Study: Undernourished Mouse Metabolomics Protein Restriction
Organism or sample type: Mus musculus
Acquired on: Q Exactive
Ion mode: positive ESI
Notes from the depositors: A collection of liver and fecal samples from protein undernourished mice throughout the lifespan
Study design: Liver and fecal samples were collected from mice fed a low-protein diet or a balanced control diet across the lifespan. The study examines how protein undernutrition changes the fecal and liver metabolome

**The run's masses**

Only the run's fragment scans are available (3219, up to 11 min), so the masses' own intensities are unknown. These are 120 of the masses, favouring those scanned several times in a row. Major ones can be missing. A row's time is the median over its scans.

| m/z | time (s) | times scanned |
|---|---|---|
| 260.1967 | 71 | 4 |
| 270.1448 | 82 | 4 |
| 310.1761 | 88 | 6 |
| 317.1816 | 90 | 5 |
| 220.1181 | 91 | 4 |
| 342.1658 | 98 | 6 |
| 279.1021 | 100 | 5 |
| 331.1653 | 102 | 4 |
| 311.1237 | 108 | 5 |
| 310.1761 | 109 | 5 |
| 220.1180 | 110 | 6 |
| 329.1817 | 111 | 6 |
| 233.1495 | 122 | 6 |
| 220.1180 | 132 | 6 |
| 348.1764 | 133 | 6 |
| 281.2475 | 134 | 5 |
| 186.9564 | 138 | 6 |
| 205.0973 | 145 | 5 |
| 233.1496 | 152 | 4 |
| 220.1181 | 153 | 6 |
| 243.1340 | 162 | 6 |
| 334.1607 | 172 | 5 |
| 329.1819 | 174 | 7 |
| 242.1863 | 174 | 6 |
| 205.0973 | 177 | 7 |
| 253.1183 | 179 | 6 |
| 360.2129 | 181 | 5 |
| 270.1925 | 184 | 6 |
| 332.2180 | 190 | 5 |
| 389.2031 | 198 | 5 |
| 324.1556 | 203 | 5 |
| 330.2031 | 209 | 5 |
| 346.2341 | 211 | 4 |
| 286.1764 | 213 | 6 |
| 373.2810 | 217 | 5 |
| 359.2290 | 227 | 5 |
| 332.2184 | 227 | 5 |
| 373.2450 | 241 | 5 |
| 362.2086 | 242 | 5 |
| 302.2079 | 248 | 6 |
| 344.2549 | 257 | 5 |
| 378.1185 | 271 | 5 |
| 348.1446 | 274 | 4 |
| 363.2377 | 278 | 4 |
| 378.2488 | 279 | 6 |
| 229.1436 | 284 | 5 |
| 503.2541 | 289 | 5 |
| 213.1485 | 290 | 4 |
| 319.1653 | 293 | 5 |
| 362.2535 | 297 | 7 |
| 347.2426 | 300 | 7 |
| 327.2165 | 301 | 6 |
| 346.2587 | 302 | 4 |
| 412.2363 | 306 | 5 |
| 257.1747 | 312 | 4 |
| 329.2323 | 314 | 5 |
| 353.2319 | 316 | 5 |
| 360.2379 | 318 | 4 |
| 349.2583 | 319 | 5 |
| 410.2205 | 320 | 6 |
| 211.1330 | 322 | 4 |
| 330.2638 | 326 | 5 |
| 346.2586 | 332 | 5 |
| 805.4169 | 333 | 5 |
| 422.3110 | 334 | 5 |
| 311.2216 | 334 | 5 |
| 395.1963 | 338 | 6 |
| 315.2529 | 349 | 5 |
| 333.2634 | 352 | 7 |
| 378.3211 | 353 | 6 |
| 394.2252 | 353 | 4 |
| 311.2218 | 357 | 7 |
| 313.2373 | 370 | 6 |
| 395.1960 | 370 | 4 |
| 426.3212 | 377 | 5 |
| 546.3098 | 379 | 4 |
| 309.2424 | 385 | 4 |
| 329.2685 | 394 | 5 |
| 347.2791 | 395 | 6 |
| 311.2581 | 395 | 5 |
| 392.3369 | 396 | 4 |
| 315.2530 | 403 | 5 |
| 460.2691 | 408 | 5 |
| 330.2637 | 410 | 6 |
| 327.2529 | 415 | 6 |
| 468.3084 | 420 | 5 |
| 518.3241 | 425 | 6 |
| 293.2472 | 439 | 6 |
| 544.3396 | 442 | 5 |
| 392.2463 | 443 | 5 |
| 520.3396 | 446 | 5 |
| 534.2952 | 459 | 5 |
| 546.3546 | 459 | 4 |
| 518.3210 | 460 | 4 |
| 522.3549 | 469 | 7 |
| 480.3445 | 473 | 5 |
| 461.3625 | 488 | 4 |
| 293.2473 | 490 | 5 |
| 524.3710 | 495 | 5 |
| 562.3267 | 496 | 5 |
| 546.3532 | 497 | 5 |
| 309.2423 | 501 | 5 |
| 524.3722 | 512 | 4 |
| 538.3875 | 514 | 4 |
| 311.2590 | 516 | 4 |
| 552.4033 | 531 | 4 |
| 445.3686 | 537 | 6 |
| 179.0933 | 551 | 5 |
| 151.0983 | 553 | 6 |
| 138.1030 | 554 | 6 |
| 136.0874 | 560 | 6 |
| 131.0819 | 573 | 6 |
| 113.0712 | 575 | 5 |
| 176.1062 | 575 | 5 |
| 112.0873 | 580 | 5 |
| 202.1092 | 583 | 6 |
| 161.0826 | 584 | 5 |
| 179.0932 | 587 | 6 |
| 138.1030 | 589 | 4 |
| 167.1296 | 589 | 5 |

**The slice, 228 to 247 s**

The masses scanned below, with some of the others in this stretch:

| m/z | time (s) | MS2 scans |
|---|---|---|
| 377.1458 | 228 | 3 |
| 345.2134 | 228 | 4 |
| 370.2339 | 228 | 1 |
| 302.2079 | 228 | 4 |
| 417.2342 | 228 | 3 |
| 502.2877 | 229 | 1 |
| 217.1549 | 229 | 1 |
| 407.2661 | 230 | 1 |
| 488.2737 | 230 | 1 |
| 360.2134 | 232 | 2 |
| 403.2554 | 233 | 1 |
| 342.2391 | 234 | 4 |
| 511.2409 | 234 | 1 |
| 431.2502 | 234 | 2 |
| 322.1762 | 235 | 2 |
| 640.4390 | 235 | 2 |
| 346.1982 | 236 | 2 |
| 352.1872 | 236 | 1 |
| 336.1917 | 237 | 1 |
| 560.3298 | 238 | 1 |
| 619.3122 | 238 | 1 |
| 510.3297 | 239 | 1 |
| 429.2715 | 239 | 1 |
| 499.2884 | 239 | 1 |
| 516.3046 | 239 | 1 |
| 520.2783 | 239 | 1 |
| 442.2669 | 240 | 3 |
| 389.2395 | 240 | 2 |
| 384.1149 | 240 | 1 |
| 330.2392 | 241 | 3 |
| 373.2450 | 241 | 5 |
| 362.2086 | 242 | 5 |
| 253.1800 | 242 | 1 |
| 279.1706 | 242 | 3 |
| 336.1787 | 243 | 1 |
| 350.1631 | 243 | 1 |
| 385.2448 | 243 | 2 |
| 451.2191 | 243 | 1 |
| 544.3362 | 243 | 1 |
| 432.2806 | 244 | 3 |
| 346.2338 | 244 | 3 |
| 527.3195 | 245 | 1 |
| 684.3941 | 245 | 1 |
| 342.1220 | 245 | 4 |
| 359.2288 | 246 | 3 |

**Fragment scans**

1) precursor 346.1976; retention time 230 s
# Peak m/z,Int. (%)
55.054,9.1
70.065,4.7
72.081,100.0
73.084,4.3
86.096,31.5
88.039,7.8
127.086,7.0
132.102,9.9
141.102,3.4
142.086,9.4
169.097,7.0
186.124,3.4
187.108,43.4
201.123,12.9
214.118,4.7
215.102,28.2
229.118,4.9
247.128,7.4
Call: C15H28N3O6+; most likely C15H27N3O6 as [M+H]+. No structure assigned.
Ranked candidates for C15H27N3O6 [M+H]+: 0.09 Val-Asp-Ile, CCC(C)C(NC(=O)C(CC(=O)O)NC(=O)C(N)C(C)C)C(=O)O; 0.07 Val-Asp-Leu, CC(C)CC(NC(=O)C(CC(=O)O)NC(=O)C(N)C(C)C)C(=O)O; 0.84 none of these
Fragment ions: 55.054 = C4H7+; 70.065 = C4H8N+; 72.081 = C4H10N+; 86.096 = C5H12N+; 88.039 = C3H6NO2+; 127.086 = C6H11N2O+; 132.102 = C6H14NO2+; 142.086 = C7H12NO2+; 169.097 = C8H13N2O2+; 187.108 = C8H15N2O3+; 201.123 = C9H17N2O3+; 214.118 = C9H16N3O3+; 215.102 = C9H15N2O4+; 229.118 = C10H17N2O4+; 247.128 = C10H19N2O5+ (loss of C5H9NO)

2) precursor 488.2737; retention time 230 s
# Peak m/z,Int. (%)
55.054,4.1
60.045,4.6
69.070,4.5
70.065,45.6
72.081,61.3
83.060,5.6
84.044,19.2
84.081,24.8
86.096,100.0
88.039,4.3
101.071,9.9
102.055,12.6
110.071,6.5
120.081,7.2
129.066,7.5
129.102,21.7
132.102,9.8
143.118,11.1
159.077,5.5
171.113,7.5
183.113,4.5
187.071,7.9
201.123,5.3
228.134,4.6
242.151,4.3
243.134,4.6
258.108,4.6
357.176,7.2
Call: C21H38N5O8+; most likely C21H37N5O8 as [M+H]+. No structure assigned.
Fragment ions: 55.054 = C4H7+; 60.045 = C2H6NO+; 69.070 = C5H9+; 70.065 = C4H8N+; 72.081 = C4H10N+; 83.060 = C4H7N2+; 84.044 = C4H6NO+; 84.081 = C5H10N+; 86.096 = C5H12N+; 88.039 = C3H6NO2+; 101.071 = C4H9N2O+; 102.055 = C4H8NO2+; 110.071 = C5H8N3+; 120.081 = C8H10N+; 129.066 = C5H9N2O2+; 129.102 = C6H13N2O+; 132.102 = C6H14NO2+; 143.118 = C7H15N2O+; 159.077 = C6H11N2O3+; 171.113 = C8H15N2O2+; 183.113 = C9H15N2O2+; 187.071 = C7H11N2O4+; 201.123 = C9H17N2O3+; 228.134 = C10H18N3O3+; 242.151 = C11H20N3O3+; 243.134 = C11H19N2O4+; 258.108 = C10H16N3O5+; 357.176 = C15H25N4O6+

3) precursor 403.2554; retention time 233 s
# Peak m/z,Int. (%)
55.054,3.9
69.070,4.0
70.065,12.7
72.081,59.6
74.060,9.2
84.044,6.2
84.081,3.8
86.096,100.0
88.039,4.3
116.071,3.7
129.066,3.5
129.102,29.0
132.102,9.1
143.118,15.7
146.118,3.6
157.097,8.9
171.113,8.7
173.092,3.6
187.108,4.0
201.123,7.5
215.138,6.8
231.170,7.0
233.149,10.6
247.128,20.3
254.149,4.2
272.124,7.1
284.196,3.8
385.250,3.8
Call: C18H35N4O6+; most likely C18H34N4O6 as [M+H]+. No structure assigned.
Fragment ions: 69.070 = C5H9+; 70.065 = C4H8N+; 72.081 = C4H10N+; 74.060 = C3H8NO+; 84.044 = C4H6NO+; 86.096 = C5H12N+; 88.039 = C3H6NO2+; 129.102 = C6H13N2O+; 132.102 = C6H14NO2+; 143.118 = C7H15N2O+; 157.097 = C7H13N2O2+; 171.113 = C8H15N2O2+; 201.123 = C9H17N2O3+; 215.138 = C10H19N2O3+; 231.170 = C11H23N2O3+; 233.149 = C10H21N2O4+; 247.128 = C10H19N2O5+; 254.149 = C12H20N3O3+; 272.124 = C11H18N3O5+

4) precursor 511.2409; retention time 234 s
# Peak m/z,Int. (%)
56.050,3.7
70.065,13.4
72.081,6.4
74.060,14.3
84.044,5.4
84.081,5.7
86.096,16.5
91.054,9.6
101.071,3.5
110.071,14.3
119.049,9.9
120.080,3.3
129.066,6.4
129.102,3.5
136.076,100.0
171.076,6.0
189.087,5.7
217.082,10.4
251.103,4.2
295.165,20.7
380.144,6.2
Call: C23H35N4O9+; most likely C23H34N4O9 as [M+H]+. No structure assigned.
Ranked candidates for C23H34N4O9 [M+H]+: 0.06 CC(C)CC(NC(=O)C(Cc1ccc(O)cc1)NC(=O)C(CC(=O)O)NC(=O)C(N)C(C)O)C(=O)O (in silico); 0.06 CCC(C)C(NC(=O)C(Cc1ccc(O)cc1)NC(=O)C(CC(=O)O)NC(=O)C(N)C(C)O)C(=O)O (in silico); 0.88 none of these
Fragment ions: 70.065 = C4H8N+; 72.081 = C4H10N+; 74.060 = C3H8NO+; 84.044 = C4H6NO+; 84.081 = C5H10N+; 86.096 = C5H12N+; 91.054 = C7H7+; 110.071 = C5H8N3+; 119.049 = C8H7O+; 129.066 = C5H9N2O2+; 136.076 = C8H10NO+; 171.076 = C7H11N2O3+; 189.087 = C7H13N2O4+; 217.082 = C8H13N2O5+; 251.103 = C12H15N2O4+; 295.165 = C15H23N2O4+; 380.144 = C17H22N3O7+

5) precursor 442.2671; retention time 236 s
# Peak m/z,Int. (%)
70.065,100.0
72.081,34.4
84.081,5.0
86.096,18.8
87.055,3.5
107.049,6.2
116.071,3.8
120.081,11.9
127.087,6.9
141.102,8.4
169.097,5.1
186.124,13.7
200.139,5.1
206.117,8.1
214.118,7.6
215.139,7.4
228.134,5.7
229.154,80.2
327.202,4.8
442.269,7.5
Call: C20H36N5O6+; most likely C20H35N5O6 as [M+H]+. No structure assigned.
Ranked candidates for C20H35N5O6 [M+H]+: 0.10 CCC(C)C(NC(=O)C1CCCN1C(=O)C(NC(=O)C(N)CC(N)=O)C(C)C)C(=O)O (in silico); 0.05 CC(C)CC(NC(=O)C1CCCN1C(=O)C(NC(=O)C(N)CC(N)=O)C(C)C)C(=O)O (in silico); 0.85 none of these
Fragment ions: 70.065 = C4H8N+; 72.081 = C4H10N+; 84.081 = C5H10N+; 86.096 = C5H12N+; 107.049 = C7H7O+; 120.081 = C8H10N+; 127.087 = C6H11N2O+; 141.102 = C7H13N2O+; 169.097 = C8H13N2O2+; 186.124 = C8H16N3O2+; 200.139 = C9H18N3O2+; 206.117 = C12H16NO2+; 214.118 = C9H16N3O3+; 215.139 = C10H19N2O3+; 228.134 = C10H18N3O3+; 229.154 = C11H21N2O3+; 327.202 = C15H27N4O4+; 442.269 = C20H36N5O6+ (precursor)

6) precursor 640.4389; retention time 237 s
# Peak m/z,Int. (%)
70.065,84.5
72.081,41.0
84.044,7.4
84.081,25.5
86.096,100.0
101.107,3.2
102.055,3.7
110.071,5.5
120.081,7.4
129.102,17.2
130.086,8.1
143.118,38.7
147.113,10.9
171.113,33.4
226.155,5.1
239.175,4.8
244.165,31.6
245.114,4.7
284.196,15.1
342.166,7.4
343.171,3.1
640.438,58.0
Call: Ion formula C31H58N7O7+; adduct and structure open.
Fragment ions: 70.065 = C4H8N+; 72.081 = C4H10N+; 84.044 = C4H6NO+; 84.081 = C5H10N+; 86.096 = C5H12N+; 110.071 = C5H8N3+; 120.081 = C8H10N+; 129.102 = C6H13N2O+; 130.086 = C6H12NO2+; 143.118 = C7H15N2O+; 147.113 = C6H15N2O2+; 171.113 = C8H15N2O2+; 226.155 = C11H20N3O2+; 239.175 = C13H23N2O2+; 244.165 = C11H22N3O3+; 245.114 = C11H13N6O+; 284.196 = C14H26N3O3+; 640.438 = C31H58N7O7+ (precursor)

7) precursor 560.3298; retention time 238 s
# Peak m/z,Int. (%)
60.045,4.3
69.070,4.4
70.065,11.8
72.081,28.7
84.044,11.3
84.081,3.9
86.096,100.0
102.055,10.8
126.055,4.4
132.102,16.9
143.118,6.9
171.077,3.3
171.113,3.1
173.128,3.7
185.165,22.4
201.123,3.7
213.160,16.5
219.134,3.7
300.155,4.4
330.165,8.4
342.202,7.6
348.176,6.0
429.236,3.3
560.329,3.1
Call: C25H46N5O9+; most likely C25H45N5O9 as [M+H]+. No structure assigned.
Fragment ions: 60.045 = C2H6NO+; 69.070 = C5H9+; 70.065 = C4H8N+; 72.081 = C4H10N+; 84.044 = C4H6NO+; 86.096 = C5H12N+; 102.055 = C4H8NO2+; 126.055 = C6H8NO2+; 132.102 = C6H14NO2+; 143.118 = C7H15N2O+; 185.165 = C10H21N2O+; 213.160 = C11H21N2O2+; 300.155 = C13H22N3O5+; 330.165 = C14H24N3O6+; 342.202 = C16H28N3O5+; 348.176 = C14H26N3O7+; 560.329 = C25H46N5O9+ (precursor)

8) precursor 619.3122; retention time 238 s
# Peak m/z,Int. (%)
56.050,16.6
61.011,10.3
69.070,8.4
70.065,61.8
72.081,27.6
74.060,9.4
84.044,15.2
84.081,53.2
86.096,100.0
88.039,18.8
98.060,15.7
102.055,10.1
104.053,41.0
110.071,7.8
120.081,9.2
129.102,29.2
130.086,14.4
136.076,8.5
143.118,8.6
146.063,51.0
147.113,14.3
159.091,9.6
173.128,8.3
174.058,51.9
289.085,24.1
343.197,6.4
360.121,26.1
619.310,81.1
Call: C26H47N6O9S+; most likely C26H46N6O9S as [M+H]+. No structure assigned.
Ranked candidates for C26H46N6O9S [M+H]+: 0.15 CCC(C)C(NC(=O)C(C)NC(=O)C(CC(=O)O)NC(=O)C(CCSC)NC(C)=O)C(=O)NC(CCCCN)C(=O)O (in silico); 0.85 none of these
Fragment ions: 56.050 = C3H6N+; 61.011 = C2H5S+; 69.070 = C5H9+; 70.065 = C4H8N+; 72.081 = C4H10N+; 74.060 = C3H8NO+; 84.044 = C4H6NO+; 84.081 = C5H10N+; 86.096 = C5H12N+; 88.039 = C3H6NO2+; 98.060 = C5H8NO+; 102.055 = C4H8NO2+; 104.053 = C4H10NS+; 110.071 = C5H8N3+; 120.081 = C8H10N+; 129.102 = C6H13N2O+; 130.086 = C6H12NO2+; 136.076 = C8H10NO+; 143.118 = C7H15N2O+; 146.063 = C6H12NOS+; 147.113 = C6H15N2O2+; 159.091 = C10H11N2+; 173.128 = C8H17N2O2+; 174.058 = C7H12NO2S+; 360.121 = C14H22N3O6S+; 619.310 = C26H47N6O9S+ (precursor)

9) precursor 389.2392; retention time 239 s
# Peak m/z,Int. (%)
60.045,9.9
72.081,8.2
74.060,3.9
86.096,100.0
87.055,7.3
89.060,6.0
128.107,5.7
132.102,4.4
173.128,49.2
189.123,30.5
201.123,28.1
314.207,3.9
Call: C17H33N4O6+; most likely C17H32N4O6 as [M+H]+. No structure assigned.
Ranked candidates for C17H32N4O6 [M+H]+: 0.12 CC(C)CC(NC(=O)C(N)CO)C(=O)NC(CC(C)C)C(=O)NCC(=O)O (in silico); 0.03 CCC(C)C(NC(=O)C(N)CO)C(=O)NC(CC(C)C)C(=O)NCC(=O)O (in silico); 0.85 none of these
Fragment ions: 60.045 = C2H6NO+; 72.081 = C4H10N+; 86.096 = C5H12N+; 87.055 = C3H7N2O+; 89.060 = C4H9O2+; 128.107 = C7H14NO+; 132.102 = C6H14NO2+; 173.128 = C8H17N2O2+; 189.123 = C8H17N2O3+; 201.123 = C9H17N2O3+

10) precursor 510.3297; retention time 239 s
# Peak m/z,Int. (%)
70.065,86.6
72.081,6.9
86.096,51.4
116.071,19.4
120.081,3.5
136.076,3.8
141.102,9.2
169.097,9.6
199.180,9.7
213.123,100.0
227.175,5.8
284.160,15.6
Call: C25H44N5O6+; most likely C25H43N5O6 as [M+H]+. No structure assigned. Class: Polypeptides.
Ranked candidates for C25H43N5O6 [M+H]+: 0.06 CC(C)CC(N)C(=O)NC(CC(C)C)C(=O)NC(C)C(=O)N1CCCC1C(=O)N1CCCC1C(=O)O (in silico); 0.03 CCC(C)C(N)C(=O)NC(C(=O)NC(C)C(=O)N1CCCC1C(=O)N1CCCC1C(=O)O)C(C)CC (in silico); 0.03 CCC(C)C(NC(=O)C(N)CC(C)C)C(=O)NC(C)C(=O)N1CCCC1C(=O)N1CCCC1C(=O)O (in silico); 0.88 none of these
Fragment ions: 70.065 = C4H8N+; 72.081 = C4H10N+; 86.096 = C5H12N+; 116.071 = C5H10NO2+; 141.102 = C7H13N2O+; 169.097 = C8H13N2O2+; 199.180 = C11H23N2O+; 213.123 = C10H17N2O3+; 227.175 = C12H23N2O2+; 284.160 = C13H22N3O4+

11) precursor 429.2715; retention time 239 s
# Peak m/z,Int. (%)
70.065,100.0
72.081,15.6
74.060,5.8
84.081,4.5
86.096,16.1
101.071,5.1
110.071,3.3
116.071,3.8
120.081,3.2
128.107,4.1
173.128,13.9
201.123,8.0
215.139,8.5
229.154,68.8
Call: C20H37N4O6+; most likely C20H36N4O6 as [M+H]+. No structure assigned.
Ranked candidates for C20H36N4O6 [M+H]+: 0.09 CCC(C)C(NC(=O)C1CCCN1C(=O)C(NC(=O)C(N)C(C)O)C(C)C)C(=O)O (in silico); 0.03 CC(C)CC(NC(=O)C1CCCN1C(=O)C(NC(=O)C(N)C(C)O)C(C)C)C(=O)O (in silico); 0.88 none of these
Fragment ions: 70.065 = C4H8N+; 72.081 = C4H10N+; 74.060 = C3H8NO+; 84.081 = C5H10N+; 86.096 = C5H12N+; 101.071 = C4H9N2O+; 128.107 = C7H14NO+; 173.128 = C8H17N2O2+; 201.123 = C9H17N2O3+; 215.139 = C10H19N2O3+; 229.154 = C11H21N2O3+

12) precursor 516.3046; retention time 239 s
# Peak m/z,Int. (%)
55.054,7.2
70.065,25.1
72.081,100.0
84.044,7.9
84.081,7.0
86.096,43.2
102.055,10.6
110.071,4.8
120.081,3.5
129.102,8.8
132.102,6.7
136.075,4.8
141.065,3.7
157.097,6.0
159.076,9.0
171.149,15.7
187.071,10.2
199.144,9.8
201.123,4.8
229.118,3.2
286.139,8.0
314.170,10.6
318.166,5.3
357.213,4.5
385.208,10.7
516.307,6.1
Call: C23H42N5O8+; most likely C23H41N5O8 as [M+H]+. No structure assigned. Class: Carboxylic acids and derivatives.
Fragment ions: 55.054 = C4H7+; 70.065 = C4H8N+; 72.081 = C4H10N+; 84.044 = C4H6NO+; 84.081 = C5H10N+; 86.096 = C5H12N+; 102.055 = C4H8NO2+; 110.071 = C5H8N3+; 129.102 = C6H13N2O+; 132.102 = C6H14NO2+; 136.075 = C8H10NO+; 157.097 = C7H13N2O2+; 159.076 = C6H11N2O3+; 171.149 = C9H19N2O+; 187.071 = C7H11N2O4+; 199.144 = C10H19N2O2+; 201.123 = C9H17N2O3+; 286.139 = C12H20N3O5+; 314.170 = C14H24N3O5+; 318.166 = C13H24N3O6+; 357.213 = C16H29N4O5+; 385.208 = C17H29N4O6+; 516.307 = C23H42N5O8+ (precursor)

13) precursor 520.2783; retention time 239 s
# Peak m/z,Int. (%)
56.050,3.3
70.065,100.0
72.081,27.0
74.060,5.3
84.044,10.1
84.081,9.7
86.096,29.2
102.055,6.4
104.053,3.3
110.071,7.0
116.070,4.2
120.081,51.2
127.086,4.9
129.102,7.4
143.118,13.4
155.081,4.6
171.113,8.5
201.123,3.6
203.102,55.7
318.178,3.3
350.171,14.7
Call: C25H38N5O7+; most likely C25H37N5O7 as [M+H]+. No structure assigned. Class: Polypeptides.
Ranked candidates for C25H37N5O7 [M+H]+: 0.14 CC(N)C(=O)NC(C(=O)NC(Cc1ccccc1)C(=O)N1CCCC1C(=O)NC(CO)C(=O)O)C(C)C (in silico); 0.86 none of these
Fragment ions: 70.065 = C4H8N+; 72.081 = C4H10N+; 74.060 = C3H8NO+; 84.044 = C4H6NO+; 84.081 = C5H10N+; 86.096 = C5H12N+; 102.055 = C4H8NO2+; 110.071 = C5H8N3+; 116.070 = C5H10NO2+; 120.081 = C8H10N+; 127.086 = C6H11N2O+; 129.102 = C6H13N2O+; 143.118 = C7H15N2O+; 155.081 = C7H11N2O2+; 171.113 = C8H15N2O2+; 203.102 = C8H15N2O4+; 350.171 = C17H24N3O5+

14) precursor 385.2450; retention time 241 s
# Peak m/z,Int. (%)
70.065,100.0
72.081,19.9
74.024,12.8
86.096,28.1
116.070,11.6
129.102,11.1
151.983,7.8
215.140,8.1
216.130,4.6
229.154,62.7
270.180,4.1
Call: C18H33N4O5+; most likely C18H32N4O5 as [M+H]+. No structure assigned. Class: Polypeptides.
Ranked candidates for C18H32N4O5 [M+H]+: 0.04 CC(C)CC(NC(=O)C1CCCN1C(=O)CNC(=O)C(N)C(C)C)C(=O)O (in silico); 0.04 CCC(C)C(NC(=O)C1CCCN1C(=O)CNC(=O)C(N)C(C)C)C(=O)O (in silico); 0.03 CCC(C)C(NC(=O)C1CCCN1C(=O)C(NC(=O)CN)C(C)C)C(=O)O (in silico); 0.89 none of these
Fragment ions: 70.065 = C4H8N+; 72.081 = C4H10N+; 74.024 = C2H4NO2+; 86.096 = C5H12N+; 116.070 = C5H10NO2+; 129.102 = C6H13N2O+; 229.154 = C11H21N2O3+; 270.180 = C13H24N3O3+

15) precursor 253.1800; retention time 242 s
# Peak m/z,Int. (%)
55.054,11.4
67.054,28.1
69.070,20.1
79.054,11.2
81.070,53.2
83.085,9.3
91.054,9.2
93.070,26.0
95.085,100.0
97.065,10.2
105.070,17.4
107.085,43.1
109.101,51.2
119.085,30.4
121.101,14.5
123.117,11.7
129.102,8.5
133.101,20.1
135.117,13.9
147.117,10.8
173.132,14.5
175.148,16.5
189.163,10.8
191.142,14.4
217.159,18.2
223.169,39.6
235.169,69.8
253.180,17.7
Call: C15H25O3+; most likely C15H24O3 as [M+H]+. No structure assigned.
Fragment ions: 55.054 = C4H7+; 67.054 = C5H7+; 69.070 = C5H9+; 79.054 = C6H7+; 81.070 = C6H9+; 83.085 = C6H11+; 91.054 = C7H7+; 93.070 = C7H9+; 95.085 = C7H11+; 97.065 = C6H9O+; 105.070 = C8H9+; 107.085 = C8H11+; 109.101 = C8H13+; 119.085 = C9H11+; 121.101 = C9H13+; 123.117 = C9H15+; 133.101 = C10H13+; 135.117 = C10H15+; 147.117 = C11H15+; 173.132 = C13H17+; 175.148 = C13H19+ (loss of C2H6O3); 189.163 = C14H21+ (loss of CH2O2 + H2O); 191.142 = C13H19O+ (loss of C2H6O2); 217.159 = C15H21O+ (loss of 2 H2O); 223.169 = C14H23O2+ (loss of CH2O); 235.169 = C15H23O2+ (loss of H2O); 253.180 = C15H25O3+ (precursor)

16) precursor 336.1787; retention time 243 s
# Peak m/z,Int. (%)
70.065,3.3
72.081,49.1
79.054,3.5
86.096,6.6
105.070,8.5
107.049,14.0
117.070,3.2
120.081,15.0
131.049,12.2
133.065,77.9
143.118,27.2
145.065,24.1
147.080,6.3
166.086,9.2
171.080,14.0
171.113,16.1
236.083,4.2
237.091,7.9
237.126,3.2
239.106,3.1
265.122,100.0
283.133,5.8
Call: Ion formula C18H26NO5+; adduct and structure open.
Fragment ions: 105.070 = C8H9+; 107.049 = C7H7O+; 131.049 = C9H7O+; 133.065 = C9H9O+; 145.065 = C10H9O+; 147.080 = C10H11O+; 166.086 = C9H12NO2+; 171.080 = C12H11O+; 237.091 = C16H13O2+; 265.122 = C18H17O2+; 283.133 = C18H19O3+ (loss of 2 H2O + NH3)

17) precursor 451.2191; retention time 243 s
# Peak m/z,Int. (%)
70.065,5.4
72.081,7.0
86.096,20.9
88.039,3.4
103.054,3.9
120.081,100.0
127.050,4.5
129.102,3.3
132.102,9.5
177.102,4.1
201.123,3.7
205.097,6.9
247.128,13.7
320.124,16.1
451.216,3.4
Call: C21H31N4O7+; most likely C21H30N4O7 as [M+H]+. No structure assigned.
Ranked candidates for C21H30N4O7 [M+H]+: 0.12 CCC(C)C(NC(=O)C(CC(=O)O)NC(=O)CNC(=O)C(N)Cc1ccccc1)C(=O)O (in silico); 0.03 CC(C)CC(NC(=O)C(CC(=O)O)NC(=O)CNC(=O)C(N)Cc1ccccc1)C(=O)O (in silico); 0.85 none of these
Fragment ions: 70.065 = C4H8N+; 72.081 = C4H10N+; 86.096 = C5H12N+; 120.081 = C8H10N+; 127.050 = C5H7N2O2+; 132.102 = C6H14NO2+; 177.102 = C10H13N2O+; 205.097 = C11H13N2O2+; 247.128 = C10H19N2O5+; 320.124 = C15H18N3O5+; 451.216 = C21H31N4O7+ (precursor)

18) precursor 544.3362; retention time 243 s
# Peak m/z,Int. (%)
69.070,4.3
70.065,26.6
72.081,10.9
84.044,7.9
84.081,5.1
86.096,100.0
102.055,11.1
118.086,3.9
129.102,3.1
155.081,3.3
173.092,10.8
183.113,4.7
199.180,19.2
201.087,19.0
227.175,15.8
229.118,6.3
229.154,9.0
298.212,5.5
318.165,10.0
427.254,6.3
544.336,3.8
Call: C25H46N5O8+; most likely C25H45N5O8 as [M+H]+. No structure assigned.
Fragment ions: 69.070 = C5H9+; 70.065 = C4H8N+; 72.081 = C4H10N+; 84.044 = C4H6NO+; 84.081 = C5H10N+; 86.096 = C5H12N+; 102.055 = C4H8NO2+; 173.092 = C7H13N2O3+; 183.113 = C9H15N2O2+; 199.180 = C11H23N2O+; 201.087 = C8H13N2O4+; 227.175 = C12H23N2O2+; 229.118 = C10H17N2O4+; 229.154 = C11H21N2O3+; 298.212 = C15H28N3O3+; 318.165 = C13H24N3O6+; 427.254 = C20H35N4O6+; 544.336 = C25H46N5O8+ (precursor)

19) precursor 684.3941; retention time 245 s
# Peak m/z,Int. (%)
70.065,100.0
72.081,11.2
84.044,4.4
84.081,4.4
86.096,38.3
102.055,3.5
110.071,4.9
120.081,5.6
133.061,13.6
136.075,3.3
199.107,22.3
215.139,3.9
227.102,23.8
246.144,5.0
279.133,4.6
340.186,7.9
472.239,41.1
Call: C31H54N7O10+; most likely C31H53N7O10 as [M+H]+. No structure assigned. Class: Carboxylic acids and derivatives.
Fragment ions: 70.065 = C4H8N+; 72.081 = C4H10N+; 84.044 = C4H6NO+; 84.081 = C5H10N+; 86.096 = C5H12N+; 110.071 = C5H8N3+; 120.081 = C8H10N+; 133.061 = C4H9N2O3+; 199.107 = C9H15N2O3+; 227.102 = C10H15N2O4+; 246.144 = C10H20N3O4+; 279.133 = C14H19N2O4+; 340.186 = C16H26N3O5+; 472.239 = C20H34N5O8+

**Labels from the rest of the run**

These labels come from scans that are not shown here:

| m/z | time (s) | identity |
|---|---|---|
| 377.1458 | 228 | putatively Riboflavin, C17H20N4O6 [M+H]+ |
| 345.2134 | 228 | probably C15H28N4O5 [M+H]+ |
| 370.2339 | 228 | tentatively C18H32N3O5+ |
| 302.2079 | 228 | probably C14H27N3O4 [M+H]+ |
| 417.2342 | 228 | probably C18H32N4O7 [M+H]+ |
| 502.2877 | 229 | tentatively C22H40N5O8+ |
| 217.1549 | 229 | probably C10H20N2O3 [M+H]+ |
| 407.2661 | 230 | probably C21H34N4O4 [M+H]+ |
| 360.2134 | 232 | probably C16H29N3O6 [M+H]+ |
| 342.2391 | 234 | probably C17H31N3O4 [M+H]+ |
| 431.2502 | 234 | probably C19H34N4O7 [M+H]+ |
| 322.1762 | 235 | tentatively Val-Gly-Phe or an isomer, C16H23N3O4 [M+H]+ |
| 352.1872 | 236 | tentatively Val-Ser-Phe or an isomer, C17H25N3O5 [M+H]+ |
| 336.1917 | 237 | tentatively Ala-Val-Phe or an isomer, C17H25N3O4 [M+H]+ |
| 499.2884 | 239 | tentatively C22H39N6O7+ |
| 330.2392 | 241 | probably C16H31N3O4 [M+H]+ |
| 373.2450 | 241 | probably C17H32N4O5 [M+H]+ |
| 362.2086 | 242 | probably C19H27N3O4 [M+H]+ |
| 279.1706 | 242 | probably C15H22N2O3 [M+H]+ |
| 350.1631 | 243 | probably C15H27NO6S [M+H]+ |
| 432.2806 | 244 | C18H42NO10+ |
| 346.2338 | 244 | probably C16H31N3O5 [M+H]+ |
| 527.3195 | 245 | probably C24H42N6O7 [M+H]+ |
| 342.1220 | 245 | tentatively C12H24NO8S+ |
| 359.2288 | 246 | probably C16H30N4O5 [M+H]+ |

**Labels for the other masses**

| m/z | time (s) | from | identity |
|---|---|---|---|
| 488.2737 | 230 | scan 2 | probably C21H37N5O8 [M+H]+ |
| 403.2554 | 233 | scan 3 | probably C18H34N4O6 [M+H]+ |
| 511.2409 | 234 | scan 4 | probably C23H34N4O9 [M+H]+ |
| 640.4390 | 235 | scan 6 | C31H58N7O7+ |
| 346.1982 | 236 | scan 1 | probably C15H27N3O6 [M+H]+ |
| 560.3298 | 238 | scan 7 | probably C25H45N5O9 [M+H]+ |
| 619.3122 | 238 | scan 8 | probably C26H46N6O9S [M+H]+ |
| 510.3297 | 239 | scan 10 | probably C25H43N5O6 [M+H]+ |
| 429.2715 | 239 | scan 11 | probably C20H36N4O6 [M+H]+ |
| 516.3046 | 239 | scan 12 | probably C23H41N5O8 [M+H]+ |
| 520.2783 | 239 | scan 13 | probably C25H37N5O7 [M+H]+ |
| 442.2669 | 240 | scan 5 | probably C20H35N5O6 [M+H]+ |
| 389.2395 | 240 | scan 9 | probably C17H32N4O6 [M+H]+ |
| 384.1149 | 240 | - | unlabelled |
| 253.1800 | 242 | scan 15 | probably C15H24O3 [M+H]+ |
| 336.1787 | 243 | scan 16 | C18H26NO5+ |
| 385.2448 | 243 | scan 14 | probably C18H32N4O5 [M+H]+ |
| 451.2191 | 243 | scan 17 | probably C21H30N4O7 [M+H]+ |
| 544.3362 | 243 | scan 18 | probably C25H45N5O8 [M+H]+ |
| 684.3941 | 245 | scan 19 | probably C31H53N7O10 [M+H]+ |